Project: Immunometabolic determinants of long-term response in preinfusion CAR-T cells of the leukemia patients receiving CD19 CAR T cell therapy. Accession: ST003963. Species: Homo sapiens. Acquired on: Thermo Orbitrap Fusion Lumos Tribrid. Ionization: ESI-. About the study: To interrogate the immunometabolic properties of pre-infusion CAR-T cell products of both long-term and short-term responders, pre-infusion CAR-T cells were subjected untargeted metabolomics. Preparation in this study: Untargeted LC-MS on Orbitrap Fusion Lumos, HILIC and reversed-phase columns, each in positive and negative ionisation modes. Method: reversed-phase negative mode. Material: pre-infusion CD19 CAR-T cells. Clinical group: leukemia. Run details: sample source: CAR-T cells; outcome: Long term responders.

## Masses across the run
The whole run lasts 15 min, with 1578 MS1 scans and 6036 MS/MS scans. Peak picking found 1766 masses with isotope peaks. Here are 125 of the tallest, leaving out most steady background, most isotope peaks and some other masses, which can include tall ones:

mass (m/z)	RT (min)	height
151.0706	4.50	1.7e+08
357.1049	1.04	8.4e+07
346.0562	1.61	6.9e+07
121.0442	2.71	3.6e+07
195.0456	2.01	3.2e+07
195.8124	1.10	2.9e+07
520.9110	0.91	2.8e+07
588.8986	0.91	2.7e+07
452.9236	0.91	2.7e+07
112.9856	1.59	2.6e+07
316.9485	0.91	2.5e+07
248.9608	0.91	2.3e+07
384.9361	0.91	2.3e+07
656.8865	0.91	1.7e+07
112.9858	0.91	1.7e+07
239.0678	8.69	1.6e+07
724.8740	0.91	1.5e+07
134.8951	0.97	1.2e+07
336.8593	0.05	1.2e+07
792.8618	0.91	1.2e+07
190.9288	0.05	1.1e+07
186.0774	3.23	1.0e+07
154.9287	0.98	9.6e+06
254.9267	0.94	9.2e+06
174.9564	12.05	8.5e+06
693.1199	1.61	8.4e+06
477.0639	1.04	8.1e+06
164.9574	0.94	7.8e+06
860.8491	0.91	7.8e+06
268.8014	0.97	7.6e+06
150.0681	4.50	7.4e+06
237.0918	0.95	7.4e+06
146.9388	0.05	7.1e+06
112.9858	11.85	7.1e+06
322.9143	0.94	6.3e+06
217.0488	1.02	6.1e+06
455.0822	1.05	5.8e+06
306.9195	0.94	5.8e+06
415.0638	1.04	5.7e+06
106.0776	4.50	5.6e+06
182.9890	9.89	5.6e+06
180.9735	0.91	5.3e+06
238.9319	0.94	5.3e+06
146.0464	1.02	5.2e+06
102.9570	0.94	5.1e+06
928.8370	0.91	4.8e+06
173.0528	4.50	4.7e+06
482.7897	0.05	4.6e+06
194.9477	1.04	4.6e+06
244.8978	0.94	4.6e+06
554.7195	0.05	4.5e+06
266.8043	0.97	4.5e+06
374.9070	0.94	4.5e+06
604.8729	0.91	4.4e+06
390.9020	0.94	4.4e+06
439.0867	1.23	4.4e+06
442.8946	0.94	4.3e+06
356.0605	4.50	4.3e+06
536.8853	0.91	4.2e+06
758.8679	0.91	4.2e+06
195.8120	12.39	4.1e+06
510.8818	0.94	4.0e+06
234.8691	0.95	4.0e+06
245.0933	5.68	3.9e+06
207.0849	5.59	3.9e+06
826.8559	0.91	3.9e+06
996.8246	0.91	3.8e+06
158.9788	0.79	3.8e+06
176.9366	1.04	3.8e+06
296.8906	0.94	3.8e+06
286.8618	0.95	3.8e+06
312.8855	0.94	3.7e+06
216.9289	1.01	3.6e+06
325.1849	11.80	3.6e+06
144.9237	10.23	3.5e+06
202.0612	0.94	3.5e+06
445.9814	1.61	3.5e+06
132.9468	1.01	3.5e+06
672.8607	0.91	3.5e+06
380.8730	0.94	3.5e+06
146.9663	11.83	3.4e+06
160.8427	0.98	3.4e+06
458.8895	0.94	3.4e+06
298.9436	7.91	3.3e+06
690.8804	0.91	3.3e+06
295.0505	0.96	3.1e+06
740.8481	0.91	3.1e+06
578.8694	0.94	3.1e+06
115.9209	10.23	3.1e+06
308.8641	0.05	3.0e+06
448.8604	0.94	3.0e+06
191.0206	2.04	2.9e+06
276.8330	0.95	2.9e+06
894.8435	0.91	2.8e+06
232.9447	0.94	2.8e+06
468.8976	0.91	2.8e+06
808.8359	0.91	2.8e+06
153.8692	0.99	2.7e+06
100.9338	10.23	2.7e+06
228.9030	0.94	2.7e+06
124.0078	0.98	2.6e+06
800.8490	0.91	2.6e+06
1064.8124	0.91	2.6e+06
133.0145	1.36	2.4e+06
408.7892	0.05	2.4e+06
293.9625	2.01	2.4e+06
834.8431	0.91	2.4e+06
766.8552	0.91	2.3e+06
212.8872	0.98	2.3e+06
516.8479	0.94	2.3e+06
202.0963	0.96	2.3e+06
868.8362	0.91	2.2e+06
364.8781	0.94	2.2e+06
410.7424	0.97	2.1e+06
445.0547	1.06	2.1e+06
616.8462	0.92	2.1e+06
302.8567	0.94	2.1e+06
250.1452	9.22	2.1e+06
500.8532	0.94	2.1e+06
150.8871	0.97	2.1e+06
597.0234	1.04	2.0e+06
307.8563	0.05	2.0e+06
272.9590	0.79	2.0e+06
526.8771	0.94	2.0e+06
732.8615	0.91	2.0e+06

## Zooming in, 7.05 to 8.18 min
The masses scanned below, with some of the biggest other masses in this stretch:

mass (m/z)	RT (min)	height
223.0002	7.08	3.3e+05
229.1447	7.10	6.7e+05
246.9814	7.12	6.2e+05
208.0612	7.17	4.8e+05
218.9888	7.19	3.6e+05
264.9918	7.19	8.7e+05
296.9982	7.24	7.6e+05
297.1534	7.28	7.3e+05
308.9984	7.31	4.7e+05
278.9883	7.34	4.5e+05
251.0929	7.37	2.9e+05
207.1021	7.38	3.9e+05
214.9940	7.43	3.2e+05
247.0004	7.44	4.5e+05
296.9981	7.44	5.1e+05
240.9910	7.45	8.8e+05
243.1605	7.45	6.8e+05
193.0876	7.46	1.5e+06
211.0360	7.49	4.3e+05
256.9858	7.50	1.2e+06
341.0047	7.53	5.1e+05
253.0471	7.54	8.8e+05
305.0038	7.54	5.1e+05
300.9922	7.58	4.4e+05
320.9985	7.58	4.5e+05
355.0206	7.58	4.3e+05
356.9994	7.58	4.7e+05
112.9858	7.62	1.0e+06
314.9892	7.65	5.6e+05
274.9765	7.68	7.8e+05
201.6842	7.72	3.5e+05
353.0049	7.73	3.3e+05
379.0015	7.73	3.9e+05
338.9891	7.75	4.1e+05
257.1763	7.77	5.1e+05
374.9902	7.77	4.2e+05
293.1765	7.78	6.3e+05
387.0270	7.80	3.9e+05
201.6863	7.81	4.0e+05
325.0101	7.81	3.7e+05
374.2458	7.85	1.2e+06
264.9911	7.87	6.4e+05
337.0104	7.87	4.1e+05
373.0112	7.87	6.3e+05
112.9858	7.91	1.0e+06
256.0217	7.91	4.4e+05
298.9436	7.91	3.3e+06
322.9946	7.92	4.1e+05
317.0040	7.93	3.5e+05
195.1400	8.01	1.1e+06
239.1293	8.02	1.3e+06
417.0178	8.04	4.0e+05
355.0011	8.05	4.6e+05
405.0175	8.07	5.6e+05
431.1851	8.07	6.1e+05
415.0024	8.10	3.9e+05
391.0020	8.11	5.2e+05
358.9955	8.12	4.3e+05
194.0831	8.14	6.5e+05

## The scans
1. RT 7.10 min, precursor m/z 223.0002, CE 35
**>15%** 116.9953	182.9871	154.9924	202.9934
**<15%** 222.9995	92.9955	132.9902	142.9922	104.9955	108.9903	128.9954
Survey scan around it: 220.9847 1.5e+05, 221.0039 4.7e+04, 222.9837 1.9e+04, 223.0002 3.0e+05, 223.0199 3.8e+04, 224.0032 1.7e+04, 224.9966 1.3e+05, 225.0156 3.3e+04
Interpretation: Ion C6H2F7O-, likely [M-H]- of C6H3F7O; structure open. Estimated probability 0.92.
Annotated peaks:
- 222.9995: precursor
- 202.9934: C6HF6O- (HF lost)
- 142.9922: C4F5- (C2H2F2O lost)
- 116.9953: C5F3-
- 108.9903: C3F3O- (C3H2F4 lost)
- 104.9955: C4F3- (C2H2F4O lost)
- 92.9955: C3F3- (C3H2F4O lost)

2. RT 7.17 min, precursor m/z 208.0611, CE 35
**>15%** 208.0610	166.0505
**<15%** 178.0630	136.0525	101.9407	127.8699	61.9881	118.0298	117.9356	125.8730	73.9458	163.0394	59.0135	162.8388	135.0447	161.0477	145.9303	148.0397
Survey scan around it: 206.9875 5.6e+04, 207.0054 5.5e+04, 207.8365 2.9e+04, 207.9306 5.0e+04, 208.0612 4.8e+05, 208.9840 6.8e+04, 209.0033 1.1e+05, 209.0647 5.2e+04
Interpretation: Ion formula C10H10NO4-; adduct and structure open. Estimated probability 0.93.
Annotated peaks:
- 208.0610: precursor
- 166.0505: C8H8NO3- (C2H2O lost)
- 163.0394: C9H7O3- (CH3NO lost)
- 148.0397: C8H6NO2- (C2H4O2 lost)
- 136.0525: C8H8O2-•
- 135.0447: C8H7O2- (C2H3NO2 lost)
- 118.0298: C7H4NO- (C3H6O3 lost)
- 59.0135: C2H3O2- (C8H7NO2 lost)

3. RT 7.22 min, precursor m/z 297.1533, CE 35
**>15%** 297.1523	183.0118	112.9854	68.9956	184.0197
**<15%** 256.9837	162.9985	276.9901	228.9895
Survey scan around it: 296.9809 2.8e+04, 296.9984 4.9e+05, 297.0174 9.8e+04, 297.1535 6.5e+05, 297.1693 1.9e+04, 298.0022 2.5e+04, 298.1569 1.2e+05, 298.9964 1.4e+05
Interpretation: Ion C16H25O3S-, likely [M-H]- of C16H26O3S; structure open. Estimated probability 0.96. Likely class: Benzene and substituted derivatives.
Annotated peaks:
- 297.1523: precursor
- 184.0197: C8H8O3S-•
- 183.0118: C8H7O3S- (C8H18 lost)

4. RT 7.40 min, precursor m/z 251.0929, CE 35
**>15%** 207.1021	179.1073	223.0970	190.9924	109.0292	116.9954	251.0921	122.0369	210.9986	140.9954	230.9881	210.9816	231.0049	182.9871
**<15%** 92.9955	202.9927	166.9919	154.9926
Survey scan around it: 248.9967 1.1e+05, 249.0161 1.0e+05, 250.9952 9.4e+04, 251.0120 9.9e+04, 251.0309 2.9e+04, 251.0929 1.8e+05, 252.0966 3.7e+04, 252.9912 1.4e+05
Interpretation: Ion C13H15O5-, likely [M-H]- of C13H16O5; structure open. The spectrum may be mixed.

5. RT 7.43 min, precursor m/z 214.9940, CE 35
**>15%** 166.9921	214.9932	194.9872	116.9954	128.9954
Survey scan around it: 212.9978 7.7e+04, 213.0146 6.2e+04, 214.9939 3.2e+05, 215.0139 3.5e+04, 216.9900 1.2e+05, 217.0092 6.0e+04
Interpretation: Ion C7HF6O-, likely [M-H]- of C7H2F6O; structure open. Estimated probability 0.97. Likely class: Benzene and substituted derivatives.
Annotated peaks:
- 214.9932: precursor
- 194.9872: C7F5O- (HF lost)
- 166.9921: C6F5- (CHFO lost)
- 116.9954: C5F3- (C2HF3O lost)
Structure candidates for C7H2F6O [M-H]-, most likely first:
- 4-(difluoromethyl)-2,3,5,6-tetrafluorophenol, Oc1c(F)c(F)c(C(F)F)c(F)c1F, p=17%
- 2,3,6-trifluoro-4-(trifluoromethyl)phenol, Oc1c(F)cc(C(F)(F)F)c(F)c1F, p=13%
- 2-(difluoromethyl)-3,4,5,6-tetrafluorophenol, Oc1c(F)c(F)c(F)c(F)c1C(F)F, p=4%
- 2,3,6-trifluoro-5-(trifluoromethyl)phenol, Oc1c(F)c(F)cc(C(F)(F)F)c1F, p=4%
- 2,3,4-trifluoro-5-(trifluoromethyl)phenol, Oc1cc(C(F)(F)F)c(F)c(F)c1F, p=4%
- something else, p=58%

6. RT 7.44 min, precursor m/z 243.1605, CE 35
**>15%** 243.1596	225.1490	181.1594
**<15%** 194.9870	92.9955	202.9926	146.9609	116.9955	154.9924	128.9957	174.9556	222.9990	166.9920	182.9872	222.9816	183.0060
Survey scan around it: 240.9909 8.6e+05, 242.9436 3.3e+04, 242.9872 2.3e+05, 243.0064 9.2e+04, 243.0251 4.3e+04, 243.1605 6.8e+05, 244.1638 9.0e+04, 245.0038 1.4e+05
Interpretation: Ion C13H23O4-, likely [M-H]- of C13H24O4; structure open. Estimated probability 1.00. Likely class: Fatty Acyls.
Annotated peaks:
- 243.1596: precursor
- 225.1490: C13H21O3- (H2O lost)
- 181.1594: C12H21O- (CH2O3 lost)
Structure candidates for C13H24O4 [M-H]-, most likely first:
- Brassylic acid, O=C(O)CCCCCCCCCCCC(=O)O, p=15%
- something else, p=85%

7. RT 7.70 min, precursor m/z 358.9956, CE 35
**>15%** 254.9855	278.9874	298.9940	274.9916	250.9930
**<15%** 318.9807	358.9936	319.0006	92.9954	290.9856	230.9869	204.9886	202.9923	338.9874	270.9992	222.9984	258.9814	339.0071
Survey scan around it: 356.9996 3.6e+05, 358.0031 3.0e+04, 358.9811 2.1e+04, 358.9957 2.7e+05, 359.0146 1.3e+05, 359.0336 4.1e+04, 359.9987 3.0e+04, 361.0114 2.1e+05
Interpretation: Tentative formulas, best first: C15H7ClF3O5-, score 0.22. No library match.

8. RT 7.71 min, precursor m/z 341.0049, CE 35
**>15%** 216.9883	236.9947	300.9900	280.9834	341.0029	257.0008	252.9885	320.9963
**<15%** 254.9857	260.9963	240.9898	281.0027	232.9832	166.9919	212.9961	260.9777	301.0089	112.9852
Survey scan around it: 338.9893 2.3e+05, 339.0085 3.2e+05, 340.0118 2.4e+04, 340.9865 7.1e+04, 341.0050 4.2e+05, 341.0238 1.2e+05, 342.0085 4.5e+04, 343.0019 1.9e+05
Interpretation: Precursor loses HF to 320.9963, C2H4O2 to 280.9834. No confident formula. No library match.

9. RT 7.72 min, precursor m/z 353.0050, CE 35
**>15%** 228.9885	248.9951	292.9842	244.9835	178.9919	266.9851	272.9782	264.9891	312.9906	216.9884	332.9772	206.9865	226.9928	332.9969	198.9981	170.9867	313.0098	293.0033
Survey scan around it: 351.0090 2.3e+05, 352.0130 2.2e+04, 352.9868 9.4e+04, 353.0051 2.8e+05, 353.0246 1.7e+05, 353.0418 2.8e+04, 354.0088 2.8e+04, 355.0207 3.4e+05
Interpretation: No confident formula. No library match. The spectrum may be mixed.

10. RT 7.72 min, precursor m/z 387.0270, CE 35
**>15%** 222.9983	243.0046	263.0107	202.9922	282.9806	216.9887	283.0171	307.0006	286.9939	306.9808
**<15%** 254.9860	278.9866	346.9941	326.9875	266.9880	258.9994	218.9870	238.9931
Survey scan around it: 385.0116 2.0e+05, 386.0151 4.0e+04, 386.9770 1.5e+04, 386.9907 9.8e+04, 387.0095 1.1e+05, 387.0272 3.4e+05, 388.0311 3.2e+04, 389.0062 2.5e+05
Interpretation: Tentative formulas, best first: C15H10F3N2O5S-, score 0.17. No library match.

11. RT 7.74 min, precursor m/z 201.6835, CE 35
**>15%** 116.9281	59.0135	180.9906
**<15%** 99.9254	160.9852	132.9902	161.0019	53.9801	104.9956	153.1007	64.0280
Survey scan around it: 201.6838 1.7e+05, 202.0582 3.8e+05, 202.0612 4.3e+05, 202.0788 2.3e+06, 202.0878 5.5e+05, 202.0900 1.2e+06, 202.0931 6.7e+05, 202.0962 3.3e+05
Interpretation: Reads as inorganic or metal-containing ion. Estimated probability 0.80. The spectrum may be mixed.

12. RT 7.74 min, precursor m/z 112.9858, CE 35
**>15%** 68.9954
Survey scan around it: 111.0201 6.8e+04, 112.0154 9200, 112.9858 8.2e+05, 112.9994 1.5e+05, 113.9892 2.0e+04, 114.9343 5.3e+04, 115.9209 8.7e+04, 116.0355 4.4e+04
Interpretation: Likely Trifluoroacetic acid, O=C(O)C(F)(F)F (C2HF3O2, [M-H]-). Estimated probability 0.77. Likely class: Carboxylic acids and derivatives. This scan alone may not settle the call.
Annotated peaks:
- 68.9954: CF3- (CO2 lost)
Structure candidates for C2HF3O2 [M-H]-, most likely first:
- Trifluoroacetic acid, O=C(O)C(F)(F)F, p=77%
- something else, p=23%

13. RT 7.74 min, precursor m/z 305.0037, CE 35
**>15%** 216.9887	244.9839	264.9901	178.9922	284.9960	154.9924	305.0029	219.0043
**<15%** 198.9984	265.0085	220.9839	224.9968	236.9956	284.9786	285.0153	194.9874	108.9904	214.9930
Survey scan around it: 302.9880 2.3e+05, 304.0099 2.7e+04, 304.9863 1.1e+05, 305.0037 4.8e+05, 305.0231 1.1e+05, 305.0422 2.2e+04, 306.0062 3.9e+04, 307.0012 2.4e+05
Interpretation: Reads as metal adduct ion. Estimated probability 0.66.

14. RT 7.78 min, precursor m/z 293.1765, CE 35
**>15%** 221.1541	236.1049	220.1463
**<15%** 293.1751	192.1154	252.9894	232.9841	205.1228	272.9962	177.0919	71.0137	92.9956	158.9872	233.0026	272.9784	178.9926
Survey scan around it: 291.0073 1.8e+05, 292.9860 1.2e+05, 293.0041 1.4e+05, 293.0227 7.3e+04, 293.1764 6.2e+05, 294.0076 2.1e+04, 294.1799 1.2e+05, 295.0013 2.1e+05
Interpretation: The ion is best explained as C17H25O4-.
Annotated peaks:
- 293.1751: precursor
- 236.1049: C13H16O4-•
- 221.1541: C14H21O2- (C3H4O2 lost)
- 220.1463: C14H20O2-•
- 205.1228: C13H17O2- (C4H8O2 lost)
- 177.0919: C11H13O2- (C6H12O2 lost)
- 71.0137: C3H3O2-

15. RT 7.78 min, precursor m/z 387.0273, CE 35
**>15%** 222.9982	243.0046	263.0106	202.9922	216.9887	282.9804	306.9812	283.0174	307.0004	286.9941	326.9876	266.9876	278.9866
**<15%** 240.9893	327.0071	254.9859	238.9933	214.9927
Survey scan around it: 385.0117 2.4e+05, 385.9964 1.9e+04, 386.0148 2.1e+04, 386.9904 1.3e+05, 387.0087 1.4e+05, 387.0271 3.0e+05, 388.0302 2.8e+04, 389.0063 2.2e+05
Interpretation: Tentative formulas, best first: C15H10F3N2O5S-, score 0.22. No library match.

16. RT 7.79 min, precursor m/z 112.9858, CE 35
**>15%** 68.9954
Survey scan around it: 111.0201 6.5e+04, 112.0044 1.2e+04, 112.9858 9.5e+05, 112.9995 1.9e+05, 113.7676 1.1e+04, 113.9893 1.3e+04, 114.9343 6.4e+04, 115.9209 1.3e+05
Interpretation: Likely Trifluoroacetic acid, O=C(O)C(F)(F)F (C2HF3O2, [M-H]-). Estimated probability 0.77. Likely class: Carboxylic acids and derivatives. This scan alone may not settle the call.
Annotated peaks:
- 68.9954: CF3- (CO2 lost)
Structure candidates for C2HF3O2 [M-H]-, most likely first:
- Trifluoroacetic acid, O=C(O)C(F)(F)F, p=77%
- something else, p=23%

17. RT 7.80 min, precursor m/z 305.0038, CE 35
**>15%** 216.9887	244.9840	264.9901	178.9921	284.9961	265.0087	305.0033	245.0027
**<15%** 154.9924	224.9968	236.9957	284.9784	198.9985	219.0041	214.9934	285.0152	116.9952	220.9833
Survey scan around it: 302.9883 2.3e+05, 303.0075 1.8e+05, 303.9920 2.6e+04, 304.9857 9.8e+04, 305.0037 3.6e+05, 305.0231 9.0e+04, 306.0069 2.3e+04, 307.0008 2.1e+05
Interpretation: Reads as metal adduct ion. Estimated probability 0.66.

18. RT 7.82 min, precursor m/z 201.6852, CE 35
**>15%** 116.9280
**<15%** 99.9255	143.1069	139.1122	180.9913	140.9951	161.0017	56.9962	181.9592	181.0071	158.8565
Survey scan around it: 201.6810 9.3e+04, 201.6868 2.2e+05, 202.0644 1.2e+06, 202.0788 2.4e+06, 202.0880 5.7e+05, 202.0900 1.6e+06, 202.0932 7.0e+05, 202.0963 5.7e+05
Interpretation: Reads as inorganic or metal-containing ion. Estimated probability 0.80. The spectrum may be mixed.

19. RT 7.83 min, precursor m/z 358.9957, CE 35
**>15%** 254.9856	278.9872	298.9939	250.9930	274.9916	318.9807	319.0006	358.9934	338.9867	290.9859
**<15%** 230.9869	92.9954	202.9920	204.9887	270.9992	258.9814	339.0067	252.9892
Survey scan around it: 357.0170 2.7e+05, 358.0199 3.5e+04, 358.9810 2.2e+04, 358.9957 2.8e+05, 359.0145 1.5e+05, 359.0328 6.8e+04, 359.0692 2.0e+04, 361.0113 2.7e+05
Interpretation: Precursor loses HF to 338.9867. Tentative formulas, best first: C15H7ClF3O5-, score 0.22. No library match.

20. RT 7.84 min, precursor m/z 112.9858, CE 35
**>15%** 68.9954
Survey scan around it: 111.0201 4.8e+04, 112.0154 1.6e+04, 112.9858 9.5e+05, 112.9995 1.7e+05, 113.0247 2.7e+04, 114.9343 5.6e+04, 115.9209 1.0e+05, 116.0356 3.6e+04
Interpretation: Likely Trifluoroacetic acid, O=C(O)C(F)(F)F (C2HF3O2, [M-H]-). Estimated probability 0.77. Likely class: Carboxylic acids and derivatives. This scan alone may not settle the call.
Annotated peaks:
- 68.9954: CF3- (CO2 lost)
Structure candidates for C2HF3O2 [M-H]-, most likely first:
- Trifluoroacetic acid, O=C(O)C(F)(F)F, p=77%
- something else, p=23%

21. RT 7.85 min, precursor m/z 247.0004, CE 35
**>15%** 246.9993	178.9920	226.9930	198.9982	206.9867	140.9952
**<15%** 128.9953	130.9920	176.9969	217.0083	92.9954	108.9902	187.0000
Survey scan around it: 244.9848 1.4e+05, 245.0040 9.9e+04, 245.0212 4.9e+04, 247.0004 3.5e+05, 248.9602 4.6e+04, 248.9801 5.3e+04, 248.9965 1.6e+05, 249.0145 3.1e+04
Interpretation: Ion C8H2F7O-, likely [M-H]- of C8H3F7O; structure open. Estimated probability 0.92.
Annotated peaks:
- 246.9993: precursor
- 226.9930: C8HF6O- (HF lost)
- 198.9982: C7HF6- (CHFO lost)
- 178.9920: C7F5- (CH2F2O lost)
- 176.9969: C7HF4O- (CHF3 lost)
- 108.9902: C3F3O- (C5H2F4 lost)
- 92.9954: C3F3- (C5H2F4O lost)
Structure candidates for C8H3F7O [M-H]-, most likely first:
- 4-fluoro-3,5-bis(trifluoromethyl)phenol, Oc1cc(C(F)(F)F)c(F)c(C(F)(F)F)c1, p=10%
- 2-fluoro-3,5-bis(trifluoromethyl)phenol, Oc1cc(C(F)(F)F)cc(C(F)(F)F)c1F, p=8%
- 3-fluoro-4,5-bis(trifluoromethyl)phenol, Oc1cc(F)c(C(F)(F)F)c(C(F)(F)F)c1, p=7%
- 2-fluoro-3,4-bis(trifluoromethyl)phenol, Oc1ccc(C(F)(F)F)c(C(F)(F)F)c1F, p=4%
- 3-fluoro-2,5-bis(trifluoromethyl)phenol, Oc1cc(C(F)(F)F)cc(F)c1C(F)(F)F, p=4%
- something else, p=67%

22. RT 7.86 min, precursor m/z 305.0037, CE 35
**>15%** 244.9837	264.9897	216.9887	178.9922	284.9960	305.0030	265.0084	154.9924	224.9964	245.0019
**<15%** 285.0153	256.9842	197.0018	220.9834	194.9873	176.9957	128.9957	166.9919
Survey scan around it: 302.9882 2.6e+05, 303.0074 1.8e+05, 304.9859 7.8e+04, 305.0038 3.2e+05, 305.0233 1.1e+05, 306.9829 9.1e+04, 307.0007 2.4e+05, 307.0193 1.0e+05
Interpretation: Reads as metal adduct ion. Estimated probability 0.66.

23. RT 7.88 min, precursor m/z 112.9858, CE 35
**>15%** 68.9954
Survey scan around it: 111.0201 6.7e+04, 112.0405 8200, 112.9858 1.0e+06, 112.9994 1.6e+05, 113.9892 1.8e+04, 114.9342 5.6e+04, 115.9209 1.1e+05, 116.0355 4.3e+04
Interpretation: Tentatively Trifluoroacetic acid, O=C(O)C(F)(F)F (C2HF3O2, [M-H]-). Estimated probability 0.54. Likely class: Carboxylic acids and derivatives. This scan alone may not settle the call.
Annotated peaks:
- 68.9954: CF3- (CO2 lost)
Structure candidates for C2HF3O2 [M-H]-, most likely first:
- Trifluoroacetic acid, O=C(O)C(F)(F)F, p=54%
- 2,2-difluoro-2-hydroxyacetyl fluoride, O=C(F)C(O)(F)F, p=10%
- 3,3,4-trifluorodioxetane, FC1OOC1(F)F, p=4%
- something else, p=32%

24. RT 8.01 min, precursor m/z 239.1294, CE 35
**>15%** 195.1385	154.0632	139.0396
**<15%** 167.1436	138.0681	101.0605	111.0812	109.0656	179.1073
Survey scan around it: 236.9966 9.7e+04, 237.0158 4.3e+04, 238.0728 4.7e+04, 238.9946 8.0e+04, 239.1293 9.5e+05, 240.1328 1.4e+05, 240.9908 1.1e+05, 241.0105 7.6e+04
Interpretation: Ion C13H19O4-, likely [M-H]- of C13H20O4; structure open. Estimated probability 0.98.
Annotated peaks:
- 195.1385: C12H19O2- (CO2 lost)
- 179.1073: C11H15O2- (C2H4O2 lost)
- 167.1436: C11H19O- (C2O3 lost)
- 154.0632: C8H10O3-•
- 139.0396: C7H7O3- (C6H12O lost)
- 111.0812: C7H11O- (C6H8O3 lost)
- 109.0656: C7H9O- (C6H10O3 lost)
- 101.0605: C5H9O2- (C8H10O2 lost)
Structure candidates for C13H20O4 [M-H]-, most likely first:
- CC(C)CC(=O)C1=C(O)C(CC(C)C)OC1=O, p=7%
- CC(C)(C)C(=O)C1(O)OC(=O)C=C1C(C)(C)C (in silico), p=7%
- something else, p=86%

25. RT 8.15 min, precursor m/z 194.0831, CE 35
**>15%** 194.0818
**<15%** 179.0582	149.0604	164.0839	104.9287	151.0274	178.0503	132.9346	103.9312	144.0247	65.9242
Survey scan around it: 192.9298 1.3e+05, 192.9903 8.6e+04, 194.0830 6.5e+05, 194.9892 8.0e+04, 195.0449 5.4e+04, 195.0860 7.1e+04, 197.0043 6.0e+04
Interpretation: Ion C10H12NO3-, likely [M-H]- of C10H13NO3; structure open. Estimated probability 0.97.
Annotated peaks:
- 194.0818: precursor
- 179.0582: C9H9NO3-•
- 178.0503: C9H8NO3- (CH4 lost)
- 151.0274: C7H5NO3-•
- 149.0604: C9H9O2- (CH3NO lost)
Structure candidates for C10H13NO3 [M-H]-, most likely first:
- 2-tert-butyl-4-nitrophenol, CC(C)(C)c1cc([N+](=O)[O-])ccc1O, p=15%
- something else, p=85%

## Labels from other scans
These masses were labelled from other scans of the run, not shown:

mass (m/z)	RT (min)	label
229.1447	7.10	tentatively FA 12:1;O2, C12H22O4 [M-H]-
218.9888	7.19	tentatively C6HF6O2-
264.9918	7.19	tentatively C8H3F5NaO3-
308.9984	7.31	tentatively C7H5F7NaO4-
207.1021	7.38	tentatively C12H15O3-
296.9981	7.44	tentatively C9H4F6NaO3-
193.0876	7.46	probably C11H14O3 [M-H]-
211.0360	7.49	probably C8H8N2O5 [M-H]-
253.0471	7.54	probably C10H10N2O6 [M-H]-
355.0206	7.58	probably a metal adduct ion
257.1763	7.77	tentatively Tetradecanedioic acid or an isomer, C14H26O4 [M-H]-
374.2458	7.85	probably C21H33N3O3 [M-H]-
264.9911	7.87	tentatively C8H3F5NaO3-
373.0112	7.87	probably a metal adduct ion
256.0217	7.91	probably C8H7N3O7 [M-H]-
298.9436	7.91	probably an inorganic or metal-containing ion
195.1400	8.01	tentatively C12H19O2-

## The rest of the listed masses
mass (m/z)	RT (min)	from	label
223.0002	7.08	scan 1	probably C6H3F7O [M-H]-
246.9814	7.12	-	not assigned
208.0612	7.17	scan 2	C10H10NO4-
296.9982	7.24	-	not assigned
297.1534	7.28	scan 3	probably C16H26O3S [M-H]-
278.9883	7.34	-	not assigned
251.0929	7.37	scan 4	probably C13H16O5 [M-H]- (the spectrum may be mixed)
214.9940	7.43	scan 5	probably C7H2F6O [M-H]-
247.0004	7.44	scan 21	probably C8H3F7O [M-H]-
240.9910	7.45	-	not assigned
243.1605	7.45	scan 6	probably C13H24O4 [M-H]-
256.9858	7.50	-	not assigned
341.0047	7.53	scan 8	not assigned
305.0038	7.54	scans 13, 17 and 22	probably a metal adduct ion
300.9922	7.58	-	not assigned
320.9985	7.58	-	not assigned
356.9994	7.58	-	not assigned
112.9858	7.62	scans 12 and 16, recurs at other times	likely Trifluoroacetic acid, C2HF3O2 [M-H]-, usually a lab contaminant (perhaps background, or a peak's tail)
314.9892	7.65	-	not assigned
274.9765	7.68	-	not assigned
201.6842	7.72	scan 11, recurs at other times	probably an inorganic or metal-containing ion (perhaps background, or a peak's tail)
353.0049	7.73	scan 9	not assigned
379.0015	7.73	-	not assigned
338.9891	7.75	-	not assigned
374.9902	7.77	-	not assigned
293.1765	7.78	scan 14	C17H25O4-
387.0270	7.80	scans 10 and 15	not assigned
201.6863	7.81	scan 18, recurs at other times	probably an inorganic or metal-containing ion (perhaps background, or a peak's tail)
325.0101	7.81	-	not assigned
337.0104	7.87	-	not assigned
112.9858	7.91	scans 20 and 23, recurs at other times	likely Trifluoroacetic acid, C2HF3O2 [M-H]-, usually a lab contaminant (perhaps background, or a peak's tail)
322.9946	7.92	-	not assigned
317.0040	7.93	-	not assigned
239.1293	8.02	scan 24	probably C13H20O4 [M-H]-
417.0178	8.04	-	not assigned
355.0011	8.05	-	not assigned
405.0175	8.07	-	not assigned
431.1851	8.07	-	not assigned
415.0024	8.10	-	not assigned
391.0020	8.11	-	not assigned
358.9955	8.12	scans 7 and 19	not assigned
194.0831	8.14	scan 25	probably C10H13NO3 [M-H]-